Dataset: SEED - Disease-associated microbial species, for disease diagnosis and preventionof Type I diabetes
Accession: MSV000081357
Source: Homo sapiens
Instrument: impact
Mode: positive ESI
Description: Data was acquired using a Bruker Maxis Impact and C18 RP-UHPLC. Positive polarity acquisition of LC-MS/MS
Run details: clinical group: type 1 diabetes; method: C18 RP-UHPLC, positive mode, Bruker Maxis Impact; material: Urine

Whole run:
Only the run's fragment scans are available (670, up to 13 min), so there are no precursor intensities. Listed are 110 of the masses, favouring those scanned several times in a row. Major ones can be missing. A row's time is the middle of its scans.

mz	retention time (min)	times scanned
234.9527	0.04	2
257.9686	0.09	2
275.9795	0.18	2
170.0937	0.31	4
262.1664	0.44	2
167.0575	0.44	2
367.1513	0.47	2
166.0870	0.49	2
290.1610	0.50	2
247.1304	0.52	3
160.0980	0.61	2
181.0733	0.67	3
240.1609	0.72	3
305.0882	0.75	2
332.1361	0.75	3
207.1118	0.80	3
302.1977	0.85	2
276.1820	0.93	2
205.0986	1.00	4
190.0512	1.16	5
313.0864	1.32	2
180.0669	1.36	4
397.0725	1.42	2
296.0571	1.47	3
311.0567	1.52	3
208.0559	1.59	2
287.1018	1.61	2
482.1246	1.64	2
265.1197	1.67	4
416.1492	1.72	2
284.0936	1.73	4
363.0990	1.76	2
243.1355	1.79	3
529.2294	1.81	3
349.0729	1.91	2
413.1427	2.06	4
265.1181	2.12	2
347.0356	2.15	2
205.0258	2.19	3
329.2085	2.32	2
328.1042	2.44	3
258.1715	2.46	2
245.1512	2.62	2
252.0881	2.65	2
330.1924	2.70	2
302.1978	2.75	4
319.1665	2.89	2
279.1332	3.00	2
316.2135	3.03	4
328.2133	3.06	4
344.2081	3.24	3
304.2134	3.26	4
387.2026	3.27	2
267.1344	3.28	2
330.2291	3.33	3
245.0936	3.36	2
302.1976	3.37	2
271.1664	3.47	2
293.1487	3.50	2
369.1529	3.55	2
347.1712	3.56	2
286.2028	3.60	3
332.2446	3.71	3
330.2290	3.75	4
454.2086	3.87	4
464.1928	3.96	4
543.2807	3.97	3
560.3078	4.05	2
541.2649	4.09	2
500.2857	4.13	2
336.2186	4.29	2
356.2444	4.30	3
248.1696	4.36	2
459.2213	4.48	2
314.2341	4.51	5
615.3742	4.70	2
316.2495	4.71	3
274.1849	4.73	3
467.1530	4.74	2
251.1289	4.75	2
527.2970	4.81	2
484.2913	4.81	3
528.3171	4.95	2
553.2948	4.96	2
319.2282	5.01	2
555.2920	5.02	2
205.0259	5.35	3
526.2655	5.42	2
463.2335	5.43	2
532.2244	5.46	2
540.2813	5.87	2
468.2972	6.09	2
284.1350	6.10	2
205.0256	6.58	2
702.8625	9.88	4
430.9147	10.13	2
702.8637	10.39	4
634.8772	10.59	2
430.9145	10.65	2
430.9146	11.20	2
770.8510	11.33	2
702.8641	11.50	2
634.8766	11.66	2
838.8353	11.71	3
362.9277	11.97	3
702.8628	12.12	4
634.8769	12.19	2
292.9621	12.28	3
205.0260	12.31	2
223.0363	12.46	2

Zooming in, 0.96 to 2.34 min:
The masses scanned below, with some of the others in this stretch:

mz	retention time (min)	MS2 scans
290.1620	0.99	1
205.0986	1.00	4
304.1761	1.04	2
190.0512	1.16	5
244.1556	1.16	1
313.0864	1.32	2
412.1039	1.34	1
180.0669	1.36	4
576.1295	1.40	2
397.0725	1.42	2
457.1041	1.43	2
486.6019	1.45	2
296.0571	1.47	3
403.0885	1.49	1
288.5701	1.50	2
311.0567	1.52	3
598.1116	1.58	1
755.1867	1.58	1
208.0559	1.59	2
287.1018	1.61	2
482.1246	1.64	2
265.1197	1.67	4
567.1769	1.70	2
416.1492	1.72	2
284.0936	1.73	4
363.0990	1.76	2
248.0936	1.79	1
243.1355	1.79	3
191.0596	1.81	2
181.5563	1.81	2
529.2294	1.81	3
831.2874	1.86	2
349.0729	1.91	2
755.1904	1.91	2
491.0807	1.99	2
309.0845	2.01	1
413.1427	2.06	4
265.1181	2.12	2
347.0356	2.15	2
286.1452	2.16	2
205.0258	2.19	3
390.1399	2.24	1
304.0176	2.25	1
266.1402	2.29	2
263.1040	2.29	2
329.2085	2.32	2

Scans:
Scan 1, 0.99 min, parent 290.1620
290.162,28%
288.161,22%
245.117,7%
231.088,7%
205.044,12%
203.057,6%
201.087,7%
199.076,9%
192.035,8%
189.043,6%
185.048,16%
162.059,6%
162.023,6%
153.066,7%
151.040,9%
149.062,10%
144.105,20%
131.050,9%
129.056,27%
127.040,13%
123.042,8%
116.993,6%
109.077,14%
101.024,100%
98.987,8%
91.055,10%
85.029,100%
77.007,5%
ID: Composition C13H24NO6+; not identified further. Likely class: Fatty Acyls.
Peak assignments:
  290.162 C13H24NO6+ precursor
  231.088 C10H15O6+ loss of C3H9N
  203.057 C8H11O6+ loss of C5H13N
  151.040 C8H7O3+
  131.050 C9H7O+
  129.056 C6H9O3+
  127.040 C6H7O3+
  101.024 C4H5O3+
  91.055 C7H7+
  85.029 C4H5O2+

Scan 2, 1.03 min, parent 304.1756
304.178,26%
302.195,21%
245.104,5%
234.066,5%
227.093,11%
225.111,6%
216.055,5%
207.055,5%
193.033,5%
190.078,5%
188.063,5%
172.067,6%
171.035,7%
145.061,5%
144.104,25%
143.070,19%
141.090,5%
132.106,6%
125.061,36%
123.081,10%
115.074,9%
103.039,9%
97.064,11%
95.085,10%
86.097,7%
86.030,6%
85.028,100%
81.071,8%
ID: Fragments are those of a acylcarnitine. Mass fits CAR 7:1;O2, C14H25NO6, as [M+H]+.
Peak assignments:
  304.178 C14H26NO6+ precursor
  245.104 C11H17O6+ loss of C3H9N
  227.093 C11H15O5+
  144.104 C7H14NO2+
  143.070 C7H11O3+
  125.061 C7H9O2+
  123.081 C8H11O+
  103.039 C4H7O3+
  97.064 C6H9O+
  86.097 C5H12N+
  85.028 C4H5O2+
  81.071 C6H9+

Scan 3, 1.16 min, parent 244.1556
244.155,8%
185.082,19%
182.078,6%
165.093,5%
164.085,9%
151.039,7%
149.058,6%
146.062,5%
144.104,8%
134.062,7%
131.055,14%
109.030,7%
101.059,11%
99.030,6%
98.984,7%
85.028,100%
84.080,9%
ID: [M+H]+ of CAR 5:1, C12H21NO4 (rule-based lipid annotation).
Peak assignments:
  244.155 C12H22NO4+ precursor
  185.082 C9H13O4+ loss of C3H9N
  165.093 C10H13O2+
  109.030 C6H5O2+
  101.059 C5H9O2+
  85.028 C4H5O2+
  84.080 C5H10N+

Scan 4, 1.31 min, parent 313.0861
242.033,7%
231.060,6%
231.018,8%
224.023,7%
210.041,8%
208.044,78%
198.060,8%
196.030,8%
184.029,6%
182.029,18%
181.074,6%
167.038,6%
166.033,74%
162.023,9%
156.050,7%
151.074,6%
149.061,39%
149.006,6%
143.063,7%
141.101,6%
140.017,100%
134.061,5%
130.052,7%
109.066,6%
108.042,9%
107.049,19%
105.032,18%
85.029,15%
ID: [M+H]+ of C13H16N2O5S; best candidate, uncertain: Acetaminophen mercapturate, CC(=O)Nc1ccc(O)c(SCC(NC(C)=O)C(=O)O)c1. Likely class: Carboxylic acids and derivatives.
Possible structures for C13H16N2O5S [M+H]+ (probability):
  Acetaminophen mercapturate, CC(=O)Nc1ccc(O)c(SCC(NC(C)=O)C(=O)O)c1 (70%)
  other (30%)
Peak assignments:
  231.060 C12H11N2OS+
  210.041 C9H8NO5+
  208.044 C10H10NO2S+
  198.060 C9H12NO2S+
  184.029 C4H10NO5S+
  182.029 C8H8NO2S+
  166.033 C8H8NOS+
  162.023 C5H8NO3S+
  149.061 C9H9O2+
  149.006 C8H5OS+
  140.017 C6H6NOS+
  134.061 C8H8NO+
  130.052 C5H8NO3+
  109.066 C7H9O+
  107.049 C7H7O+
  85.029 C4H5O2+

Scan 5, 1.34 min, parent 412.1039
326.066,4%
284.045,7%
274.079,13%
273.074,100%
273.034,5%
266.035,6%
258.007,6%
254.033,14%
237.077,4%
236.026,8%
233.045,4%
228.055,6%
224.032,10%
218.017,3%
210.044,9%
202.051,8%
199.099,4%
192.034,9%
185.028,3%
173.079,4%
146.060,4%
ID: Candidate ion formulas, none certain: C13H22N3O10S+ 0.23. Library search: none.

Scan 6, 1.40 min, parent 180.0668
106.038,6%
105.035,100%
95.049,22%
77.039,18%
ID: Composition C9H10NO3+; not identified further. Likely class: Benzene and substituted derivatives.
Peak assignments:
  105.035 C7H5O+ loss of C2H5NO2
  95.049 C6H7O+ loss of C3H3NO2
  77.039 C6H5+

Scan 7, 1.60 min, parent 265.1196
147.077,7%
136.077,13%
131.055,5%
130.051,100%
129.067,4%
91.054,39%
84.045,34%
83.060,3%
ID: [M+H]+ of Phenylacetylglutamine (C13H16N2O4); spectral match. NC(=O)CCC(NC(=O)Cc1ccccc1)C(=O)O. (Organic acids and derivatives / Carboxylic acids and derivatives).
Peak assignments:
  147.077 C5H11N2O3+ (*NC(CCC(N)=O)C(=O)O)
  136.077 C8H10NO+ (*NC(=O)Cc1ccccc1)
  130.051 C5H8NO3+ (*C(CCC(N)=O)C(=O)O)
  129.067 C5H9N2O2+
  91.054 C7H7+ benzyl/tropylium
  84.045 C4H6NO+
  83.060 C4H7N2+

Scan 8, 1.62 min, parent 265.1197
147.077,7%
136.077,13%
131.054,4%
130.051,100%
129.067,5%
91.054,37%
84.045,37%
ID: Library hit: Phenylacetylglutamine; C13H16N2O4; [M+H]+; NC(=O)CCC(NC(=O)Cc1ccccc1)C(=O)O. Belongs to Carboxylic acids and derivatives.
Peak assignments:
  147.077 C5H11N2O3+ (*NC(CCC(N)=O)C(=O)O)
  136.077 C8H10NO+ (*NC(=O)Cc1ccccc1)
  130.051 C5H8NO3+ (*C(CCC(N)=O)C(=O)O)
  129.067 C5H9N2O2+
  91.054 C7H7+ benzyl/tropylium
  84.045 C4H6NO+

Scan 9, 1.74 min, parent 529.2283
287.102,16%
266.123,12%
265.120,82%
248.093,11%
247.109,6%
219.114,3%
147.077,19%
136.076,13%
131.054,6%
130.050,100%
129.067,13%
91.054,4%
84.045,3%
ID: Composition C26H33N4O8+; not identified further. Likely class: Carboxylic acids and derivatives.
Peak assignments:
  265.120 C13H17N2O4+
  248.093 C13H14NO4+
  247.109 C13H15N2O3+
  147.077 C5H11N2O3+
  136.076 C8H10NO+
  130.050 C5H8NO3+
  129.067 C5H9N2O2+
  91.054 C7H7+

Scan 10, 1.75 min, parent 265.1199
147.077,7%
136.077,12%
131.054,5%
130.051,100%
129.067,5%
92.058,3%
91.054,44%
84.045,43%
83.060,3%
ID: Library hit: Phenylacetylglutamine; C13H16N2O4; [M+H]+; NC(=O)CCC(NC(=O)Cc1ccccc1)C(=O)O. Belongs to Organic acids and derivatives / Carboxylic acids and derivatives.
Peak assignments:
  147.077 C5H11N2O3+ (*NC(CCC(N)=O)C(=O)O)
  136.077 C8H10NO+ (*NC(=O)Cc1ccccc1)
  130.051 C5H8NO3+ (*C(CCC(N)=O)C(=O)O)
  129.067 C5H9N2O2+
  91.054 C7H7+ benzyl/tropylium
  84.045 C4H6NO+
  83.060 C4H7N2+

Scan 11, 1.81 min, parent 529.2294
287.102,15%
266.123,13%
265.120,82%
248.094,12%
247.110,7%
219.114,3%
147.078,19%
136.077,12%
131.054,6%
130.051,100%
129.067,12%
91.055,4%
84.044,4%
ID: Composition C26H33N4O8+; not identified further. Likely class: Carboxylic acids and derivatives.
Peak assignments:
  265.120 C13H17N2O4+
  248.094 C13H14NO4+
  247.110 C13H15N2O3+
  147.078 C5H11N2O3+
  136.077 C8H10NO+
  130.051 C5H8NO3+
  129.067 C5H9N2O2+
  91.055 C7H7+

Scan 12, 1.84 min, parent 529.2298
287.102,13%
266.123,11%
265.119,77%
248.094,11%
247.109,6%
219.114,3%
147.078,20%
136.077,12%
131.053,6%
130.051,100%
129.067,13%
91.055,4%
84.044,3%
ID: Composition C26H33N4O8+; not identified further. Likely class: Carboxylic acids and derivatives.
Peak assignments:
  265.119 C13H17N2O4+
  248.094 C13H14NO4+
  247.109 C13H15N2O3+
  147.078 C5H11N2O3+
  136.077 C8H10NO+
  130.051 C5H8NO3+
  129.067 C5H9N2O2+
  91.055 C7H7+

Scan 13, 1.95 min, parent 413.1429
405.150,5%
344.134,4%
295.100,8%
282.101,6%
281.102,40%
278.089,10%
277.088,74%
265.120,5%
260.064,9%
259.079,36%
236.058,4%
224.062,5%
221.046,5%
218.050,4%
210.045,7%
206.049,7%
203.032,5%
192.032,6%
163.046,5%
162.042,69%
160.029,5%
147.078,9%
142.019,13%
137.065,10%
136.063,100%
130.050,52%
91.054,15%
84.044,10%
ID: N6-Threonylcarbamoyladenosine, CC(O)C(NC(=O)Nc1ncnc2c1ncn2C1OC(CO)C(O)C1O)C(=O)O or a close isomer (C15H20N6O8, [M+H]+). Likely class: Purine nucleosides.
Possible structures for C15H20N6O8 [M+H]+ (probability):
  N6-Threonylcarbamoyladenosine, CC(O)C(NC(=O)Nc1ncnc2c1ncn2C1OC(CO)C(O)C1O)C(=O)O (48%)
  CC(O)C(NC(=O)Nc1ncnc2nc[nH]c12)C(=O)OC1OC(CO)C(O)C1O (4%)
  other (48%)
Peak assignments:
  295.100 C7H15N6O7+
  282.101 C14H12N5O2+
  281.102 C10H13N6O4+
  260.064 C7H10N5O6+
  259.079 C7H11N6O5+
  162.042 C6H4N5O+
  136.063 C5H6N5+
  130.050 C5H8NO3+
  91.054 C7H7+
  84.044 C4H6NO+

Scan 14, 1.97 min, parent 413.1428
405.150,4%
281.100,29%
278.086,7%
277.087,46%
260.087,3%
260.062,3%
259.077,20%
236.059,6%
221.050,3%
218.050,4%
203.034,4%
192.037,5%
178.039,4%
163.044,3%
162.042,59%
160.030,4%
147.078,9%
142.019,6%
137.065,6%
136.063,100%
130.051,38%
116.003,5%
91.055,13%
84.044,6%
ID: N6-Threonylcarbamoyladenosine, CC(O)C(NC(=O)Nc1ncnc2c1ncn2C1OC(CO)C(O)C1O)C(=O)O or a close isomer (C15H20N6O8, [M+H]+). Likely class: Purine nucleosides.
Possible structures for C15H20N6O8 [M+H]+ (probability):
  N6-Threonylcarbamoyladenosine, CC(O)C(NC(=O)Nc1ncnc2c1ncn2C1OC(CO)C(O)C1O)C(=O)O (48%)
  CC(O)C(NC(=O)Nc1ncnc2nc[nH]c12)C(=O)OC1OC(CO)C(O)C1O (4%)
  other (48%)
Peak assignments:
  281.100 C10H13N6O4+
  147.078 C5H11N2O3+
  136.063 C5H6N5+
  130.051 C5H8NO3+
  91.055 C7H7+
  84.044 C4H6NO+

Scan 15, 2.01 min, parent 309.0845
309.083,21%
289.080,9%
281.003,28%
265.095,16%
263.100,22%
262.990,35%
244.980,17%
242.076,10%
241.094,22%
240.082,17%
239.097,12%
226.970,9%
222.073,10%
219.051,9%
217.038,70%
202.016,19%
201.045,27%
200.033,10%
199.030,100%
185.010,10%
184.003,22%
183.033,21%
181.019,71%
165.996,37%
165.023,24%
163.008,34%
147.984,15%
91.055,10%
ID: Reads as calcium adduct ion (CaC14H21O3S+).

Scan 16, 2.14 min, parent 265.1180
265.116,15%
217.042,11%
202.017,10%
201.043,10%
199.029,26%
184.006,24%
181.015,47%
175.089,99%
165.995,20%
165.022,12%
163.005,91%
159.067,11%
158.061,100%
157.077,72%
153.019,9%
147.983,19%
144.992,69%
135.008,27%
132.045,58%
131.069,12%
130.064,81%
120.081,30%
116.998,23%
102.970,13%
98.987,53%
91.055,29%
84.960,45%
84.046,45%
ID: Low-mass fragments fit 120.081 C8H10N+, 91.055 C7H7+, 84.046 C4H6NO+. Possible markers: 120.081 (phenylalanine immonium), 91.055 (benzyl or tropylium), 84.046 (glutamate or glutamine fragment). Formula: undetermined. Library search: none.

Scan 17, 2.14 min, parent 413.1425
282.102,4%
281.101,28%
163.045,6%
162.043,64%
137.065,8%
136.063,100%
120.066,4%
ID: Neutral formula C15H20N6O8 ([M+H]+); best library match N6-Threonylcarbamoyladenosine, SMILES CC(O)C(NC(=O)Nc1ncnc2c1ncn2C1OC(CO)C(O)C1O)C(=O)O. Belongs to Purine nucleosides.
Peak assignments:
  281.101 C10H13N6O4+ (*n1cnc2c(NC(=O)NC(C(=O)O)C(C)O)ncnc21)
  162.043 C6H4N5O+
  136.063 C5H6N5+ protonated adenine
  120.066 C4H10NO3+ (*NC(C(=O)O)C(C)O)

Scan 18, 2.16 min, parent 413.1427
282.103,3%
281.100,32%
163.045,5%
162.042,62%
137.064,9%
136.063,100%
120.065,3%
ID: N6-Threonylcarbamoyladenosine, C15H20N6O8, [M+H]+, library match (level 2). SMILES n1cnc(NC(=O)NC(C(=O)O)C(C)O)c2ncn(C3OC(CO)C(O)C3O)c12. (Purine nucleosides).
Peak assignments:
  281.100 C10H13N6O4+ (*n1cnc2c(NC(=O)NC(C(=O)O)C(C)O)ncnc21)
  162.042 C6H4N5O+
  136.063 C5H6N5+ protonated adenine
  120.065 C4H10NO3+ (*NC(C(=O)O)C(C)O)

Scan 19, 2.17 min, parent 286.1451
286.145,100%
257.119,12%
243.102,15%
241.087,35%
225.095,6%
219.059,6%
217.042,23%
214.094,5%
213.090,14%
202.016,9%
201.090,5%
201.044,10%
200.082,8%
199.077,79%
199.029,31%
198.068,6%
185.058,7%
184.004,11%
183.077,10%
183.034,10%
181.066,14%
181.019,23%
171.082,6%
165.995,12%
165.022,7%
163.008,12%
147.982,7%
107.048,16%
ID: Likely formula C17H19NO3 ([M+H]+, ion C17H20NO3+).

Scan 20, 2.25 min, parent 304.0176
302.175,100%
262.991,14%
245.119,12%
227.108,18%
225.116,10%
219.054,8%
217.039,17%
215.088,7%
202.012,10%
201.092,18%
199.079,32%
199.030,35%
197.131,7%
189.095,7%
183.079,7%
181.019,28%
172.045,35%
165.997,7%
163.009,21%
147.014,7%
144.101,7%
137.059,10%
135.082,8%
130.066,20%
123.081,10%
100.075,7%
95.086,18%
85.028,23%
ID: Low-mass fragments fit 95.086 C7H11+, 85.028 C4H5O2+. Formula: undetermined. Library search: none.

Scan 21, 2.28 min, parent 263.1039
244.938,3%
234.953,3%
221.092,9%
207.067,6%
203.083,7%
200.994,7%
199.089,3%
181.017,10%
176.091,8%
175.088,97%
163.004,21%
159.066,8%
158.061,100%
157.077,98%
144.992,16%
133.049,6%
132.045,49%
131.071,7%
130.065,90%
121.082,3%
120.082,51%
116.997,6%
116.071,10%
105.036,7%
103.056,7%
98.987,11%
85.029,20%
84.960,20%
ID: Likely formula C13H14N2O4 ([M+H]+, ion C13H15N2O4+).
Peak assignments:
  221.092 C11H13N2O3+ loss of C2H2O
  207.067 C11H11O4+ loss of C2H4N2
  203.083 C11H11N2O2+ loss of C2H4O2
  175.088 C10H11N2O+ loss of C3H4O3
  158.061 C10H8NO+
  157.077 C10H9N2+
  132.045 C8H6NO+
  130.065 C9H8N+
  120.082 C8H10N+
  116.071 C5H10NO2+
  85.029 C4H5O2+

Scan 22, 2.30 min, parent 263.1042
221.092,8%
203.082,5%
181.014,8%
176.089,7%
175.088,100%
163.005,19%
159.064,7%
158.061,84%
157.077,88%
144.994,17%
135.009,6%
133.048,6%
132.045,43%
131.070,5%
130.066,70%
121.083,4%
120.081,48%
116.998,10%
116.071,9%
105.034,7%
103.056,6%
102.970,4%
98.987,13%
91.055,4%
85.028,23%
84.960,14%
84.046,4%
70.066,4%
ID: Likely formula C13H14N2O4 ([M+H]+, ion C13H15N2O4+).
Peak assignments:
  221.092 C11H13N2O3+ loss of C2H2O
  203.082 C11H11N2O2+ loss of C2H4O2
  175.088 C10H11N2O+ loss of C3H4O3
  158.061 C10H8NO+
  157.077 C10H9N2+
  132.045 C8H6NO+
  130.066 C9H8N+
  120.081 C8H10N+
  116.071 C5H10NO2+
  105.034 C7H5O+
  103.056 C8H7+
  91.055 C7H7+
  85.028 C4H5O2+
  84.046 C4H6NO+

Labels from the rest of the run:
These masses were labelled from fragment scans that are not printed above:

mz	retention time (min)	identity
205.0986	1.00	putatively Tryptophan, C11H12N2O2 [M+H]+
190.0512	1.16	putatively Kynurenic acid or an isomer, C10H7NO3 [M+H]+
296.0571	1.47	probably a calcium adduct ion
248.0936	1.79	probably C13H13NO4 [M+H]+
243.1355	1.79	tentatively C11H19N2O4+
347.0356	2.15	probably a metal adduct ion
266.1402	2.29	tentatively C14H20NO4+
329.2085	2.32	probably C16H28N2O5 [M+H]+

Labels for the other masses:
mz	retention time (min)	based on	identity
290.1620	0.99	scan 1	C13H24NO6+
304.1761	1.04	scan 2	CAR 7:1;O2, C14H25NO6 [M+H]+
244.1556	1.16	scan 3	CAR 5:1, C12H21NO4 [M+H]+
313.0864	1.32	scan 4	tentatively Acetaminophen mercapturate, C13H16N2O5S [M+H]+
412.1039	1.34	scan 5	unknown
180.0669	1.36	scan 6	C9H10NO3+
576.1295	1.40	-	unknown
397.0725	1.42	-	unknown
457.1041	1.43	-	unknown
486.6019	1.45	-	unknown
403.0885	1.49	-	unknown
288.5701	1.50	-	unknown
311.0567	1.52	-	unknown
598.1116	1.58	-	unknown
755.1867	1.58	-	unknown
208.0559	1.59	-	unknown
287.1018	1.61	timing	probably [M+Na]+ of the molecule that gives 265.1197 (putatively Phenylacetylglutamine)
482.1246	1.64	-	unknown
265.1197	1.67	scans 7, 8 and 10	putatively Phenylacetylglutamine, C13H16N2O4 [M+H]+
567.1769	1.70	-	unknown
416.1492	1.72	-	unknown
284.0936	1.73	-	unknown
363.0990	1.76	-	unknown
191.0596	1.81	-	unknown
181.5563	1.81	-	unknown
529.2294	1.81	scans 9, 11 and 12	C26H33N4O8+
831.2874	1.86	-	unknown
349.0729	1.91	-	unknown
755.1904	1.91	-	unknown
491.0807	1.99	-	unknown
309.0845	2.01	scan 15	probably a calcium adduct ion
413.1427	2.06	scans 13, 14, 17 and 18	N6-Threonylcarbamoyladenosine or an isomer, C15H20N6O8 [M+H]+
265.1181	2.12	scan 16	unknown
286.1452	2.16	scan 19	probably C17H19NO3 [M+H]+
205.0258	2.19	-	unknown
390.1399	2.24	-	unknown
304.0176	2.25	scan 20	unknown
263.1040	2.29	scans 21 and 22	probably C13H14N2O4 [M+H]+

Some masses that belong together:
- At 1.67 min, 2 masses probably come from one molecule, putatively Phenylacetylglutamine (C13H16N2O4): 265.1197 [M+H]+ and 287.1018 [M+Na]+.